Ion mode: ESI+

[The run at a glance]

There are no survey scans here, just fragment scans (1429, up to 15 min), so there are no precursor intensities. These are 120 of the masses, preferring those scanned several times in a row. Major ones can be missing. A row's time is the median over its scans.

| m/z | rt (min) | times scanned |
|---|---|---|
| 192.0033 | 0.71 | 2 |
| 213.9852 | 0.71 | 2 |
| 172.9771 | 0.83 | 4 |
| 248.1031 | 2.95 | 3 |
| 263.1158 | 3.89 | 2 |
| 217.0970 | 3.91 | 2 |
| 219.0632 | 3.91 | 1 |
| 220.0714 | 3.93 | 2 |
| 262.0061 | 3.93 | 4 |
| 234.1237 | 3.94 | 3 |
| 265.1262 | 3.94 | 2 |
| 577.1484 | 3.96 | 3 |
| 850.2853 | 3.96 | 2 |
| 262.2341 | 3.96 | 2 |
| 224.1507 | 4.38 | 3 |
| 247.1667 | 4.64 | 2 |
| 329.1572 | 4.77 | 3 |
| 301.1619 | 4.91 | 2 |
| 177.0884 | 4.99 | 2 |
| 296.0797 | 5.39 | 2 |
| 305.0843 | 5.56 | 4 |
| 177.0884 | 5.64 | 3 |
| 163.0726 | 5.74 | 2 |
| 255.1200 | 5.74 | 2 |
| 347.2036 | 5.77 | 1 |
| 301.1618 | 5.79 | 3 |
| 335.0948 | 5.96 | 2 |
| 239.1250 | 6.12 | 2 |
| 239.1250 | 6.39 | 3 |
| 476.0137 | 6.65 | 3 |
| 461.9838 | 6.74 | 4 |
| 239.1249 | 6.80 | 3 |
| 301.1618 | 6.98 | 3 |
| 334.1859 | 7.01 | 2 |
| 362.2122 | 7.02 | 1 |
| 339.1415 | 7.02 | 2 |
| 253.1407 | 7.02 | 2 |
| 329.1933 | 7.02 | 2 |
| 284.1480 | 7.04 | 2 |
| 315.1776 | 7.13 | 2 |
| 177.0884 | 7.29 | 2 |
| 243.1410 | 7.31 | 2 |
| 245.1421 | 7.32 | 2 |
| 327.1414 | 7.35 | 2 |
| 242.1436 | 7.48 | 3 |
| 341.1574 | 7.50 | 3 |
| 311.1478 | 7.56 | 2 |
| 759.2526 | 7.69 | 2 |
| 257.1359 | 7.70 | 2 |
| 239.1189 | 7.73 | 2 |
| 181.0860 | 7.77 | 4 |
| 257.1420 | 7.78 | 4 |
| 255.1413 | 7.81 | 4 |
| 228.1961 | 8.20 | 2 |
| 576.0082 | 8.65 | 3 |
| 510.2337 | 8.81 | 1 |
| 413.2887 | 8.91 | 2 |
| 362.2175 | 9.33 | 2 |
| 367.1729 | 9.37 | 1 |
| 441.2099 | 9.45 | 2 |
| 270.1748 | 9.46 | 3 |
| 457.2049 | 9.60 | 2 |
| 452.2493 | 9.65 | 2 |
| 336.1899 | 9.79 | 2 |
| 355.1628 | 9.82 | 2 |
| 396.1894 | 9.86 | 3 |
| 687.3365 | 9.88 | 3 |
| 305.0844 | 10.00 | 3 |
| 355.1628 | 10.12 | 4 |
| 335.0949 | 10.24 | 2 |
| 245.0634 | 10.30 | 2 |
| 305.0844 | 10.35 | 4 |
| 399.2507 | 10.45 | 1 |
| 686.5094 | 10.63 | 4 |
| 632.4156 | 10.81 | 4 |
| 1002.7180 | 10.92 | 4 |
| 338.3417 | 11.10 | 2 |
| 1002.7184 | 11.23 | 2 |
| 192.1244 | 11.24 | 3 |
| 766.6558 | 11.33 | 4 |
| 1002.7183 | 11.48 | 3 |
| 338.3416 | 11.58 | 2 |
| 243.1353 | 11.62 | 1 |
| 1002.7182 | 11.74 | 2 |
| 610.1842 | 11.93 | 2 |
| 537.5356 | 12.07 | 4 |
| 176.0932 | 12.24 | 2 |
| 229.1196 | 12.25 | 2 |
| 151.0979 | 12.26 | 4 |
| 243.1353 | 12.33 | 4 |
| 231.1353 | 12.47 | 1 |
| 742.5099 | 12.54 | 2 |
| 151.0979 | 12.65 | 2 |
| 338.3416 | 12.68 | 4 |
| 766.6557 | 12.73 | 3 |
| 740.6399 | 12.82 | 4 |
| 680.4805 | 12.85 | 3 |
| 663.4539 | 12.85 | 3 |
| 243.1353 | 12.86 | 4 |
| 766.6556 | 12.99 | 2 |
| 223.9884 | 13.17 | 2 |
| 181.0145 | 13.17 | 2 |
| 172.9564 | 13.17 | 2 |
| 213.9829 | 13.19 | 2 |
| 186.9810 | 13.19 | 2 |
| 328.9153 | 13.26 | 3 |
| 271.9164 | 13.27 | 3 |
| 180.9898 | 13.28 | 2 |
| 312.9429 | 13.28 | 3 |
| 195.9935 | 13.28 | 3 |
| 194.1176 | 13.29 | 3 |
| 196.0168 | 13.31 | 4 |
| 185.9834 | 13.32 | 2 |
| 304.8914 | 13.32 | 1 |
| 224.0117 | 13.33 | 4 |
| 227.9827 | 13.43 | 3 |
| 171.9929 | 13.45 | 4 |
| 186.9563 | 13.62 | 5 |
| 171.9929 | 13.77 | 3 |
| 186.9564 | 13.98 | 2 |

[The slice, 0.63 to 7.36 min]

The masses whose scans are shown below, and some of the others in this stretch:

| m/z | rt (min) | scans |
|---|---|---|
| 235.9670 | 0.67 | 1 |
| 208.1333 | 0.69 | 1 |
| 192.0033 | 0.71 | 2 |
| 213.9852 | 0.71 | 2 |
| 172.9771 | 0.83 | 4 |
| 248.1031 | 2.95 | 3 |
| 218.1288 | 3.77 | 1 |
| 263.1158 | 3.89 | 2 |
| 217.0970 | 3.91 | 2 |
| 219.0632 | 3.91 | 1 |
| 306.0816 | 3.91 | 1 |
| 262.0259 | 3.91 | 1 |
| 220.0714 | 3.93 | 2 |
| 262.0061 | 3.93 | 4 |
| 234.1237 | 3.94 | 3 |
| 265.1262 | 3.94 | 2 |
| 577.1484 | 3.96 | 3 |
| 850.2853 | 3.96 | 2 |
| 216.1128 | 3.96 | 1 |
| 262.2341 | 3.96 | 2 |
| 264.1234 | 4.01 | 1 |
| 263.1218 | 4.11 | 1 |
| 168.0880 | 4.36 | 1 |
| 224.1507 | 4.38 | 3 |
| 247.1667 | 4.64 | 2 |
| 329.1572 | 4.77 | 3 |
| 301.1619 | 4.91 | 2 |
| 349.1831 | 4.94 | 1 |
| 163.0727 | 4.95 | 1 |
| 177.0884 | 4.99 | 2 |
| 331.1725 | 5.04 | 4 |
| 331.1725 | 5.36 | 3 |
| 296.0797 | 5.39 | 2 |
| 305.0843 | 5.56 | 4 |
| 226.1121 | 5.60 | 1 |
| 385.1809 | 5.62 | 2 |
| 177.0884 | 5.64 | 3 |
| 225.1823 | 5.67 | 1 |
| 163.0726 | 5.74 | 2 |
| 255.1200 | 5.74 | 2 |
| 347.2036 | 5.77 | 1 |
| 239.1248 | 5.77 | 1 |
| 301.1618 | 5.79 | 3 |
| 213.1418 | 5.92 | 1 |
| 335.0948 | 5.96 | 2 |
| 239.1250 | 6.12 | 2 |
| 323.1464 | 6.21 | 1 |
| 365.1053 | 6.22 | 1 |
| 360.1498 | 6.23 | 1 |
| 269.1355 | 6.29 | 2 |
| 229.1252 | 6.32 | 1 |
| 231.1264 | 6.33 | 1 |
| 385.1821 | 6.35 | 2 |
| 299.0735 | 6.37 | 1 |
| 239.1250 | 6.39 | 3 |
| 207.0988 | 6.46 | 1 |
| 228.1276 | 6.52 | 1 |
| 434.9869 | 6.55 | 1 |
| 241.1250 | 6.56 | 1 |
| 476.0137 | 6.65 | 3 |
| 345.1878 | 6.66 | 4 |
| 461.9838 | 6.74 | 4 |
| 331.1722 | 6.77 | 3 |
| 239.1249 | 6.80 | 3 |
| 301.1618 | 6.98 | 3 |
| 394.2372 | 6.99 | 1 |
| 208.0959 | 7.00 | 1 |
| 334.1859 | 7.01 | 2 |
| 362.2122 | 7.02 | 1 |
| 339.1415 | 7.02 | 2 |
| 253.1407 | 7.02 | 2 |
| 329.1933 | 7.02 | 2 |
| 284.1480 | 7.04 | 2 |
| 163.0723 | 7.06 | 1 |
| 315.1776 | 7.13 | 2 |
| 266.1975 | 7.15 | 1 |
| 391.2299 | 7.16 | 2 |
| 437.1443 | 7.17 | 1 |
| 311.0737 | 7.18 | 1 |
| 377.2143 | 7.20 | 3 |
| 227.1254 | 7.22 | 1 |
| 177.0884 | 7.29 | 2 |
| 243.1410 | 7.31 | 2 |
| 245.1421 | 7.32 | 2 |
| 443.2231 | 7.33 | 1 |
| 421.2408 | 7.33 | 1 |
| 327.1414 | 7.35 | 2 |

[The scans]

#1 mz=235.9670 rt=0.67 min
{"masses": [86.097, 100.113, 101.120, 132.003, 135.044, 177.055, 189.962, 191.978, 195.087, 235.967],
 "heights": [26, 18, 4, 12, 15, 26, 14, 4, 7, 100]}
Precursor loses CO2 to 191.978, CH2O2 to 189.962.

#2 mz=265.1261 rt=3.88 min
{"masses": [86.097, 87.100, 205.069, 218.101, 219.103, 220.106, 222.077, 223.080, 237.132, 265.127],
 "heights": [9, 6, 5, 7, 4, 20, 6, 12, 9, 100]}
Precursor loses CO to 237.132, C3H6 to 223.080, CH3NO to 220.106. Fragments with one fitting formula: 86.097 C5H12N+. Often a marker: 86.097 (leucine or isoleucine immonium); isomers are possible.

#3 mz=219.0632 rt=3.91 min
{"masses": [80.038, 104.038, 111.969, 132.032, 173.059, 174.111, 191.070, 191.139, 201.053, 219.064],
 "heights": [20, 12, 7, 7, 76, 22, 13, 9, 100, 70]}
Precursor loses H2O to 201.053, CO to 191.070, CH2O2 to 173.059. Candidate ion formulas, none certain: C10H12NaO4+ 0.19.

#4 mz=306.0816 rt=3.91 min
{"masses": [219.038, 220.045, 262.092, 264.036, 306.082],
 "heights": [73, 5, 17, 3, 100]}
Precursor loses CO2 to 262.092. Candidate ion formulas, none certain: C11H16NO9+ 0.65. The first would be C11H15NO9 as [M+H]+. Under C11H16NO9+: fragments: 262.092 C10H16NO7+, 220.045 C7H10NO7+.

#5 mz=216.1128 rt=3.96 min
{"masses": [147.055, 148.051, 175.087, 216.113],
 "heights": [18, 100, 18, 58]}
Ion formula probably C12H14N3O+. Confidence 0.68.
Assigned peaks: 147.055 C8H7N2O+ (loss of C4H7N) | 148.051 C7H6N3O+ (loss of C5H8) | 175.087 C10H11N2O+ (loss of C2H3N) | 216.113 precursor

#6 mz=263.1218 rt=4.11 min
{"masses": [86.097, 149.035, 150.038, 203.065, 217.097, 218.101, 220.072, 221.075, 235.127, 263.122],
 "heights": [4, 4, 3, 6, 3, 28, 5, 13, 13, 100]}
Ion formula probably C13H16N3O3+. The selected precursor is its M+1 isotope peak.

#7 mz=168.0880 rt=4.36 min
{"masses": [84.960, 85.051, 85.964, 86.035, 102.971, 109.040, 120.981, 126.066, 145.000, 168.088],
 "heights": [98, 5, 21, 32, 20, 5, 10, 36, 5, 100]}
Ion formula C6H10N5O+; adduct and structure open. Possibly formed in the source.

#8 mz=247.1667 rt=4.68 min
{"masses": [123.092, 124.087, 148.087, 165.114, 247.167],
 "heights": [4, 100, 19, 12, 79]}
Ion formula probably C12H19N6+. Confidence 0.74.
Assigned peaks: 123.092 C7H11N2+ | 124.087 C6H10N3+ | 148.087 C8H10N3+ (loss of C4H9N3) | 165.114 C8H13N4+ (loss of C4H6N2) | 247.167 precursor

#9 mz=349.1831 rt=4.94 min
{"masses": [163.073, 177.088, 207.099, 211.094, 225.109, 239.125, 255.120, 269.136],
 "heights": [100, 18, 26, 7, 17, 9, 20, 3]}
Tentatively COCN(CO)c1nc(N(CO)CO)nc(N(COC)COC)n1 or a related isomer (C12H24N6O6, [M+H]+). Confidence 0.52. Likely class: Organonitrogen compounds.
Assigned peaks: 207.099 C7H15N2O5+ | 211.094 C6H15N2O6+ | 225.109 C7H17N2O6+

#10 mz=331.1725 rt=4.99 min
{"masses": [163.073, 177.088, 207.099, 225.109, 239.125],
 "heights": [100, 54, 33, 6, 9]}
Ion formula probably C12H23N6O5+. Confidence 0.78.
Chance of each structure: COCN(COC)c1nc(NC=O)nc(N(COC)COC)n1 as [M+H]+ (8%) | COCN(CO)c1nc(N(CO)COC)nc(N(CO)COC)n1 as [M+H-H2O]+ (6%) | COCN(CO)c1nc(N(CO)CO)nc(N(COC)COC)n1 as [M+H-H2O]+ (3%) | not listed (83%)
Assigned peaks: 207.099 C7H15N2O5+ | 225.109 C8H13N6O2+ | 239.125 C9H15N6O2+ (loss of C3H8O3)

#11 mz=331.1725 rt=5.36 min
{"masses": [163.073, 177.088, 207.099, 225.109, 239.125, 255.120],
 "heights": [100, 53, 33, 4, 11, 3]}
Ion formula probably C12H23N6O5+. Confidence 0.78.
Chance of each structure: COCN(COC)c1nc(NC=O)nc(N(COC)COC)n1 as [M+H]+ (8%) | COCN(CO)c1nc(N(CO)COC)nc(N(CO)COC)n1 as [M+H-H2O]+ (6%) | COCN(CO)c1nc(N(CO)CO)nc(N(COC)COC)n1 as [M+H-H2O]+ (3%) | not listed (83%)
Assigned peaks: 207.099 C7H15N2O5+ | 239.125 C9H15N6O2+ (loss of C3H8O3)

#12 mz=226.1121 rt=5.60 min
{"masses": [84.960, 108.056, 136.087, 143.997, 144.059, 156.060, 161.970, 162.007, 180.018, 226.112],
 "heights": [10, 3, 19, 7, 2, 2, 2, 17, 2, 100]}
Fragments with one fitting formula: 136.087 C7H10N3+, 108.056 C5H6N3+.

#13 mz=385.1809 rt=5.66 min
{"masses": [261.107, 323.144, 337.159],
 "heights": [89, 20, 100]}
Ion formula probably C13H26N6NaO6+. Confidence 0.67.
Chance of each structure for C13H26N6O6 [M+Na]+: COCN(COC)c1nc(N(CO)CO)nc(N(COC)COC)n1 (32%) | COCN(CO)c1nc(N(CO)COC)nc(N(COC)COC)n1 (12%) | not listed (56%)
Assigned peaks: 261.107 C8H18N2NaO6+ | 337.159 C12H22N6NaO4+ (loss of CH4O2)

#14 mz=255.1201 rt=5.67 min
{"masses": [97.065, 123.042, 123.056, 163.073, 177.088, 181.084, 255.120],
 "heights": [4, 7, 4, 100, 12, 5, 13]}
No confident match or formula.

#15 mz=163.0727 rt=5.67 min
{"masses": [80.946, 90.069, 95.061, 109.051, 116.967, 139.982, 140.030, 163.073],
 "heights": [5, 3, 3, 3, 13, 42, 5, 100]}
Fragments with one fitting formula: 109.051 C4H5N4+, 95.061 C5H7N2+.

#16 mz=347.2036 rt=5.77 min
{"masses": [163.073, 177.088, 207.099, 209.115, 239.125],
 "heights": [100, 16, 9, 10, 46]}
Tentatively COCNc1nc(N(COC)COC)nc(N(COC)COC)n1 (C13H26N6O5, [M+H]+). Confidence 0.69. Likely class: Triazines.
Chance of each structure for C13H26N6O5 [M+H]+: COCNc1nc(N(COC)COC)nc(N(COC)COC)n1 (69%) | not listed (31%)
Assigned peaks: 207.099 C7H15N2O5+ | 209.115 C7H17N2O5+

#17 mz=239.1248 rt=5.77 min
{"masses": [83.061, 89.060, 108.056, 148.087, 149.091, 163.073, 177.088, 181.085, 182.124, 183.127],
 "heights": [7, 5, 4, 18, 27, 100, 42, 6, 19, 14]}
Fragments with one fitting formula: 148.087 C8H10N3+. Candidate ion formulas, none certain: C9H15N6O2+ 0.09.

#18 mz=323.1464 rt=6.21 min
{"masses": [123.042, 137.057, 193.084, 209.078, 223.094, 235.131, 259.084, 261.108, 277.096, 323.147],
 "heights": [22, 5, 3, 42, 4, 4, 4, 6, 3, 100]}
Likely formula C15H24O6 ([M+Na]+, ion C15H24NaO6+). Confidence 0.79.
Assigned peaks: 123.042 C5H8NaO2+ | 137.057 C6H10NaO2+ | 193.084 C9H14NaO3+ | 209.078 C9H14NaO4+ | 223.094 C10H16NaO4+ | 235.131 C12H20NaO3+ (loss of C3H4O3) | 323.147 precursor

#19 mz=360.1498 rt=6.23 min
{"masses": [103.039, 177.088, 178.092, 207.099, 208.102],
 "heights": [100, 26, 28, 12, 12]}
[M+NH4]+ of C12H22O11; probably Melibiose, OCC1OC(OCC2OC(O)C(O)C(O)C2O)C(O)C(O)C1O or a near isomer. Another ion of the same compound would help confirm this. Confidence 0.70.
Assigned peaks: 103.039 C4H7O3+

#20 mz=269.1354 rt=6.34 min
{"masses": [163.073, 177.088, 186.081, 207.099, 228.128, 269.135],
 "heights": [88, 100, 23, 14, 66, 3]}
Ion formula probably C10H17N6O3+. Confidence 0.68.
Chance of each structure for C10H16N6O3 [M+H]+: Nc1ncn(CC(O)CO)c2nc(=NCCO)[nH]c1-2 (16%) | not listed (84%)
Assigned peaks: 163.073 C6H7N6+ | 177.088 C7H9N6+ (loss of C3H8O3) | 207.099 C8H11N6O+ (loss of C2H6O2) | 269.135 precursor

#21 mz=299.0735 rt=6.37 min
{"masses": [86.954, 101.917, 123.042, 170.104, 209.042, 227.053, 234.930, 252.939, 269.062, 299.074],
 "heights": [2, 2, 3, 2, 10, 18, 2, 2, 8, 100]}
Precursor loses C6H8O6 to 123.042.

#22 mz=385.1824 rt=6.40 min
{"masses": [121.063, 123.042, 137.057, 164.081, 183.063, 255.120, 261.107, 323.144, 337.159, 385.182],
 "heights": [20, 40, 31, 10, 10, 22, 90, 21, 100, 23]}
Ion formula probably C13H26N6NaO6+. Another ion of the same compound would help confirm this. Confidence 0.58.
Assigned peaks: 121.063 C6H10NaO+ | 261.107 C8H18N2NaO6+ | 323.144 C11H20N6NaO4+ (loss of C2H6O2) | 385.182 precursor

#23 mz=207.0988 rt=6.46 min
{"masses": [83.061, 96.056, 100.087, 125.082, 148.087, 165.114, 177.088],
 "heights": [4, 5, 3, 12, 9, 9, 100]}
Precursor loses CH2O to 177.088. Candidate ion formulas, none certain: C8H11N6O+ 0.51. The first would be C8H10N6O as [M+H]+. Under C8H11N6O+: fragments: 177.088 C7H9N6+, 125.082 C5H9N4+, 96.056 C4H6N3+.

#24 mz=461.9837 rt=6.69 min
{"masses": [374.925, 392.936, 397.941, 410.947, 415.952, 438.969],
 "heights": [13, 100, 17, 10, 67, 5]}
Likely inorganic or metal-containing ion. Confidence 0.80.

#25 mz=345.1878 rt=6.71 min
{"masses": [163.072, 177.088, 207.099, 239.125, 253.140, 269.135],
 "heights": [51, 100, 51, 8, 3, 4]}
Ion formula probably C13H25N6O5+. Another ion of the same compound would help confirm this. Confidence 0.86.
Assigned peaks: 207.099 C7H15N2O5+

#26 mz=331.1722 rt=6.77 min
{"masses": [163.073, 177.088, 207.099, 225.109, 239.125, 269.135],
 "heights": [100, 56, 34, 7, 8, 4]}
Ion formula probably C12H23N6O5+. Confidence 0.78.
Chance of each structure: COCN(COC)c1nc(NC=O)nc(N(COC)COC)n1 as [M+H]+ (8%) | COCN(CO)c1nc(N(CO)COC)nc(N(CO)COC)n1 as [M+H-H2O]+ (6%) | COCN(CO)c1nc(N(CO)CO)nc(N(COC)COC)n1 as [M+H-H2O]+ (3%) | not listed (83%)
Assigned peaks: 207.099 C7H15N2O5+ | 225.109 C8H13N6O2+ | 239.125 C9H15N6O2+ (loss of C3H8O3)

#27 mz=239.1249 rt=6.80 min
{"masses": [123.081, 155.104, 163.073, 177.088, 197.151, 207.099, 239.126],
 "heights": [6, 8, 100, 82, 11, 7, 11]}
No confident match or formula.

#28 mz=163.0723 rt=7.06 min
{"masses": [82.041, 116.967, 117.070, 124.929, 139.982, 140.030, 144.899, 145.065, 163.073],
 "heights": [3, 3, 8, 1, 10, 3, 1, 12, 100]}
Fragments with one fitting formula: 82.041 C3H4N3+.

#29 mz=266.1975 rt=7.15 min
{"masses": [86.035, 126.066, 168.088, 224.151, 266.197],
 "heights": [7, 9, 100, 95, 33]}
Likely formula C13H23N5O ([M+H]+, ion C13H24N5O+). Confidence 0.97.
Assigned peaks: 126.066 C5H8N3O+ | 168.088 C6H10N5O+ (loss of C7H14) | 224.151 C10H18N5O+ (loss of C3H6) | 266.197 precursor

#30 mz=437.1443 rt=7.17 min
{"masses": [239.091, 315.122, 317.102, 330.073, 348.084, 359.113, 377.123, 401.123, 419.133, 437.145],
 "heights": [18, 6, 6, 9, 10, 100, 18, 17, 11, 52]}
Likely formula C21H24O10 ([M+H]+, ion C21H25O10+). Confidence 0.80.
Assigned peaks: 348.084 C17H16O8+• | 359.113 C19H19O7+ (loss of C2H6O3) | 377.123 C19H21O8+ (loss of C2H4O2) | 437.145 precursor

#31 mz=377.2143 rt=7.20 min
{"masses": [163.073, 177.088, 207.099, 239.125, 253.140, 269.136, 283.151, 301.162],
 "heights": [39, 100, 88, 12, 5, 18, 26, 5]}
[M+H]+ of C14H28N6O6; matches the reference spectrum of COCN(CO)c1nc(N(COC)COC)nc(N(COC)COC)n1.
Assigned peaks: 239.125 C8H19N2O6+ | 253.140 C9H21N2O6+

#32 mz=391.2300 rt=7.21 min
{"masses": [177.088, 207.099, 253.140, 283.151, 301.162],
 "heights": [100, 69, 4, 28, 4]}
C15H30N6O6, seen as [M+H]+. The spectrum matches Hexa(methoxymethyl)melamine, COCN(COC)c1nc(N(COC)COC)nc(N(COC)COC)n1 (MSI level 2). Class: Organic nitrogen compounds > Organonitrogen compounds.
Assigned peaks: 253.140 C9H21N2O6+

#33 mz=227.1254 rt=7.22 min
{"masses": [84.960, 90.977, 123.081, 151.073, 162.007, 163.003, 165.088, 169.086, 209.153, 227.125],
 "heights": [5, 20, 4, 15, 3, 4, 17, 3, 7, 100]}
Ion formula probably C10H20NaO4+. This spectrum alone may not be enough to confirm it.

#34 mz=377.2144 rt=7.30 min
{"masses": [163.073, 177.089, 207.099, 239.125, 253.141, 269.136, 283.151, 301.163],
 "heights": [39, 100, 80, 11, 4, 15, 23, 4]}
[M+H]+ of C14H28N6O6; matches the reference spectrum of COCN(CO)c1nc(N(COC)COC)nc(N(COC)COC)n1. Isomers are not excluded.
Assigned peaks: 239.125 C8H19N2O6+ | 253.141 C9H21N2O6+ | 283.151 C11H19N6O3+ | 301.163 C11H21N6O4+ (loss of C3H8O2)

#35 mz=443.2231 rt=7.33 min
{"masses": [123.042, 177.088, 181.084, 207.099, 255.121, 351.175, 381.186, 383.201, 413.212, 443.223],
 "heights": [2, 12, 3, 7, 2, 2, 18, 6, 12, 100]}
Tentatively COCOCN(COC)c1nc(N(COC)COC)nc(N(COC)COC)n1 or a related isomer (C16H32N6O7, [M+Na]+). Confidence 0.51. Likely class: Organonitrogen compounds.
Chance of each structure for C16H32N6O7 [M+Na]+: COCOCN(COC)c1nc(N(COC)COC)nc(N(COC)COC)n1 (27%) | COCN(COC)c1nc(N(COC)COC)nc(N(COC)COCCO)n1 (in silico) (12%) | not listed (61%)
Assigned peaks: 351.175 C13H24N6NaO4+ (loss of C3H8O3) | 381.186 C14H26N6NaO5+ (loss of C2H6O2) | 413.212 C15H30N6NaO6+ (loss of CH2O) | 443.223 precursor

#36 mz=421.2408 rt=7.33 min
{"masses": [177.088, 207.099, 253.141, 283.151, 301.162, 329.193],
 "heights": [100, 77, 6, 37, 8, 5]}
Appears at about the same time as scan 35, and the two masses fit one molecule, C16H32N6O7, as [M+Na]+ there and [M+H]+ here. Likely COCOCN(COC)c1nc(N(COC)COC)nc(N(COC)COC)n1 (C16H32N6O7, [M+H]+). Confidence 0.76. Likely class: Organonitrogen compounds.
Chance of each structure for C16H32N6O7 [M+H]+: COCOCN(COC)c1nc(N(COC)COC)nc(N(COC)COC)n1 (76%) | not listed (24%)
Assigned peaks: 253.141 C9H21N2O6+ | 283.151 C10H23N2O7+ | 301.162 C11H21N6O4+ | 329.193 C13H25N6O4+ (loss of C3H8O3)

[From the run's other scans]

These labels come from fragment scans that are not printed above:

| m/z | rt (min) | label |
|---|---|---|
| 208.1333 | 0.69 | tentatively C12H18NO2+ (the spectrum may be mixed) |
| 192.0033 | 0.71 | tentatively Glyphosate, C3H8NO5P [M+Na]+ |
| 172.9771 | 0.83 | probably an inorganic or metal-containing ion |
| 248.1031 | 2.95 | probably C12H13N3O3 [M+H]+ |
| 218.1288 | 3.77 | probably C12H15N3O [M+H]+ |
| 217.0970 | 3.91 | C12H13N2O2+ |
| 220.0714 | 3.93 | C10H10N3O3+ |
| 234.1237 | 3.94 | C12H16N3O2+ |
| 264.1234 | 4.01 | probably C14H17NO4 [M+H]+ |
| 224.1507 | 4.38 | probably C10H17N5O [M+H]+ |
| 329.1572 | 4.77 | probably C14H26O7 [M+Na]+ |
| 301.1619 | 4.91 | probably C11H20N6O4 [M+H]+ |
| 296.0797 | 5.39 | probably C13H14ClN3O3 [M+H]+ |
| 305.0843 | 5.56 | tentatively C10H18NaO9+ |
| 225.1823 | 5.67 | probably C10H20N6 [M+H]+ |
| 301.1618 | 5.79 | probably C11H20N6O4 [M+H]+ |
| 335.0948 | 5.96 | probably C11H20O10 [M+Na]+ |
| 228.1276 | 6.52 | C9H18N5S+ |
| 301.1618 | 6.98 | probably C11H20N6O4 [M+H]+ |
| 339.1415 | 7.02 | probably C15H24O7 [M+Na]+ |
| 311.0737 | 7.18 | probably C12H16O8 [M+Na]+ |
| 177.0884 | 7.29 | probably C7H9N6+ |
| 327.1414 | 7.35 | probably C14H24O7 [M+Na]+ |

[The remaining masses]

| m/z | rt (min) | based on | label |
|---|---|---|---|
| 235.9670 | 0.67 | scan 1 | unassigned |
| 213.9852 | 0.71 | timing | probably [M+2Na-H]+ of the molecule that gives 192.0033 (tentatively Glyphosate) |
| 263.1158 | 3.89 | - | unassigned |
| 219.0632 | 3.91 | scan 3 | unassigned |
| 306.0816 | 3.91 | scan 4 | unassigned |
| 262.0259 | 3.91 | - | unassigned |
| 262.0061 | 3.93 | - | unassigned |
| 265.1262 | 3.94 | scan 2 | unassigned |
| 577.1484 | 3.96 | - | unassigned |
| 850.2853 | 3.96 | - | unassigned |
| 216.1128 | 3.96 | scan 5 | tentatively C12H14N3O+ |
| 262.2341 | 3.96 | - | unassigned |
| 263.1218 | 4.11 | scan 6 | perhaps an isotope peak of C13H16N3O3+ |
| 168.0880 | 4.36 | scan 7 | probably C6H10N5O+ |
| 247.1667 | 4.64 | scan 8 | tentatively C12H19N6+ |
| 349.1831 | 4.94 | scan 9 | tentatively COCN(CO)c1nc(N(CO)CO)nc(N(COC)COC)n1 or an isomer, C12H24N6O6 [M+H]+, usually a lab contaminant |
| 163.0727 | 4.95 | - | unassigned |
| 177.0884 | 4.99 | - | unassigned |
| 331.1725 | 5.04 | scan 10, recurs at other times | tentatively C12H23N6O5+ (perhaps background, or a peak's tail) |
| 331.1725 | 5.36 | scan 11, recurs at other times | tentatively C12H23N6O5+ (perhaps background, or a peak's tail) |
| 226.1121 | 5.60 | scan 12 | unassigned |
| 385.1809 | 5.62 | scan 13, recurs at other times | tentatively C13H26N6NaO6+ (perhaps background, or a peak's tail) |
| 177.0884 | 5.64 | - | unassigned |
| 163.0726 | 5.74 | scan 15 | unassigned |
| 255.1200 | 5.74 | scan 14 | unassigned |
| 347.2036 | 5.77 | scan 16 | tentatively COCNc1nc(N(COC)COC)nc(N(COC)COC)n1, C13H26N6O5 [M+H]+, usually a lab contaminant |
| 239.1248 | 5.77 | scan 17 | unassigned |
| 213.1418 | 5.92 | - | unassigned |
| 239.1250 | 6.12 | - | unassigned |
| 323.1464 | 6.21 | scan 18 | probably C15H24O6 [M+Na]+ |
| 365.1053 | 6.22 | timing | probably [M+Na]+ of the molecule that gives 360.1498 (likely Melibiose or an isomer) |
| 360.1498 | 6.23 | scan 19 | likely Melibiose or an isomer, C12H22O11 [M+NH4]+ |
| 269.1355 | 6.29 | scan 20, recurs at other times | tentatively C10H17N6O3+ (perhaps background, or a peak's tail) |
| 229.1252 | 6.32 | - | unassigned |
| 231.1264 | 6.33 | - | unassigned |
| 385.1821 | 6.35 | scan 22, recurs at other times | tentatively C13H26N6NaO6+ (perhaps background, or a peak's tail) |
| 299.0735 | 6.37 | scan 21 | unassigned |
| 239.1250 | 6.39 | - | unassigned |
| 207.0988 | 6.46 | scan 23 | unassigned |
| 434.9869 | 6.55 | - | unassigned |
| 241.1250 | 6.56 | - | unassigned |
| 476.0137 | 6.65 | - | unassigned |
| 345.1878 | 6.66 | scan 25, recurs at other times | tentatively C13H25N6O5+ (perhaps background, or a peak's tail) |
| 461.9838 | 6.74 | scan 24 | probably an inorganic or metal-containing ion |
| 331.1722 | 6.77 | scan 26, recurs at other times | tentatively C12H23N6O5+ (perhaps background, or a peak's tail) |
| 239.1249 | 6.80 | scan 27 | unassigned |
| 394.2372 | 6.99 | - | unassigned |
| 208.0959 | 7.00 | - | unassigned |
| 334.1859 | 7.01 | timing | probably [M+NH4]+ of the molecule that gives 339.1415 (C15H24O7) |
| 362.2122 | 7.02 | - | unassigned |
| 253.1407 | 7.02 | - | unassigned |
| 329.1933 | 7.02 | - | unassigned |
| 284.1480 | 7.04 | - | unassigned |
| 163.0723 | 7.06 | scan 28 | unassigned |
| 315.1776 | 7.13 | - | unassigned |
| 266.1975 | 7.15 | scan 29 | probably C13H23N5O [M+H]+ |
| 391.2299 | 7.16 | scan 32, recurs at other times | putatively Hexa(methoxymethyl)melamine, C15H30N6O6 [M+H]+, usually a lab contaminant (perhaps background, or a peak's tail) |
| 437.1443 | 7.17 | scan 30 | probably C21H24O10 [M+H]+ |
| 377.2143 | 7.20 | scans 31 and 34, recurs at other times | putatively COCN(CO)c1nc(N(COC)COC)nc(N(COC)COC)n1, C14H28N6O6 [M+H]+, usually a lab contaminant (perhaps background, or a peak's tail) |
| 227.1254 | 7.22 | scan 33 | tentatively C10H20NaO4+ |
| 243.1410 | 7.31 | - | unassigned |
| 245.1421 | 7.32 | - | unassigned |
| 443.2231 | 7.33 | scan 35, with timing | probably [M+Na]+ of the molecule that gives 421.2408 (likely COCOCN(COC)c1nc(N(COC)COC)nc(N(COC)COC)n1), usually a lab contaminant |
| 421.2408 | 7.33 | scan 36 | likely COCOCN(COC)c1nc(N(COC)COC)nc(N(COC)COC)n1, C16H32N6O7 [M+H]+, usually a lab contaminant |

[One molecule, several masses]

- At 0.71 min, 2 masses probably come from one molecule, tentatively Glyphosate (C3H8NO5P): 192.0033 [M+Na]+ and 213.9852 [M+2Na-H]+.
- At 6.23 min, 2 masses probably come from one molecule, likely Melibiose or an isomer (C12H22O11): 360.1498 [M+NH4]+ and 365.1053 [M+Na]+.
- At 7.02 min, 2 masses probably come from one molecule, C15H24O7: 339.1415 [M+Na]+ and 334.1859 [M+NH4]+.
- At 7.33 min, 2 masses probably come from one molecule, likely COCOCN(COC)c1nc(N(COC)COC)nc(N(COC)COC)n1 (C16H32N6O7), usually a lab contaminant: 421.2408 [M+H]+ and 443.2231 [M+Na]+.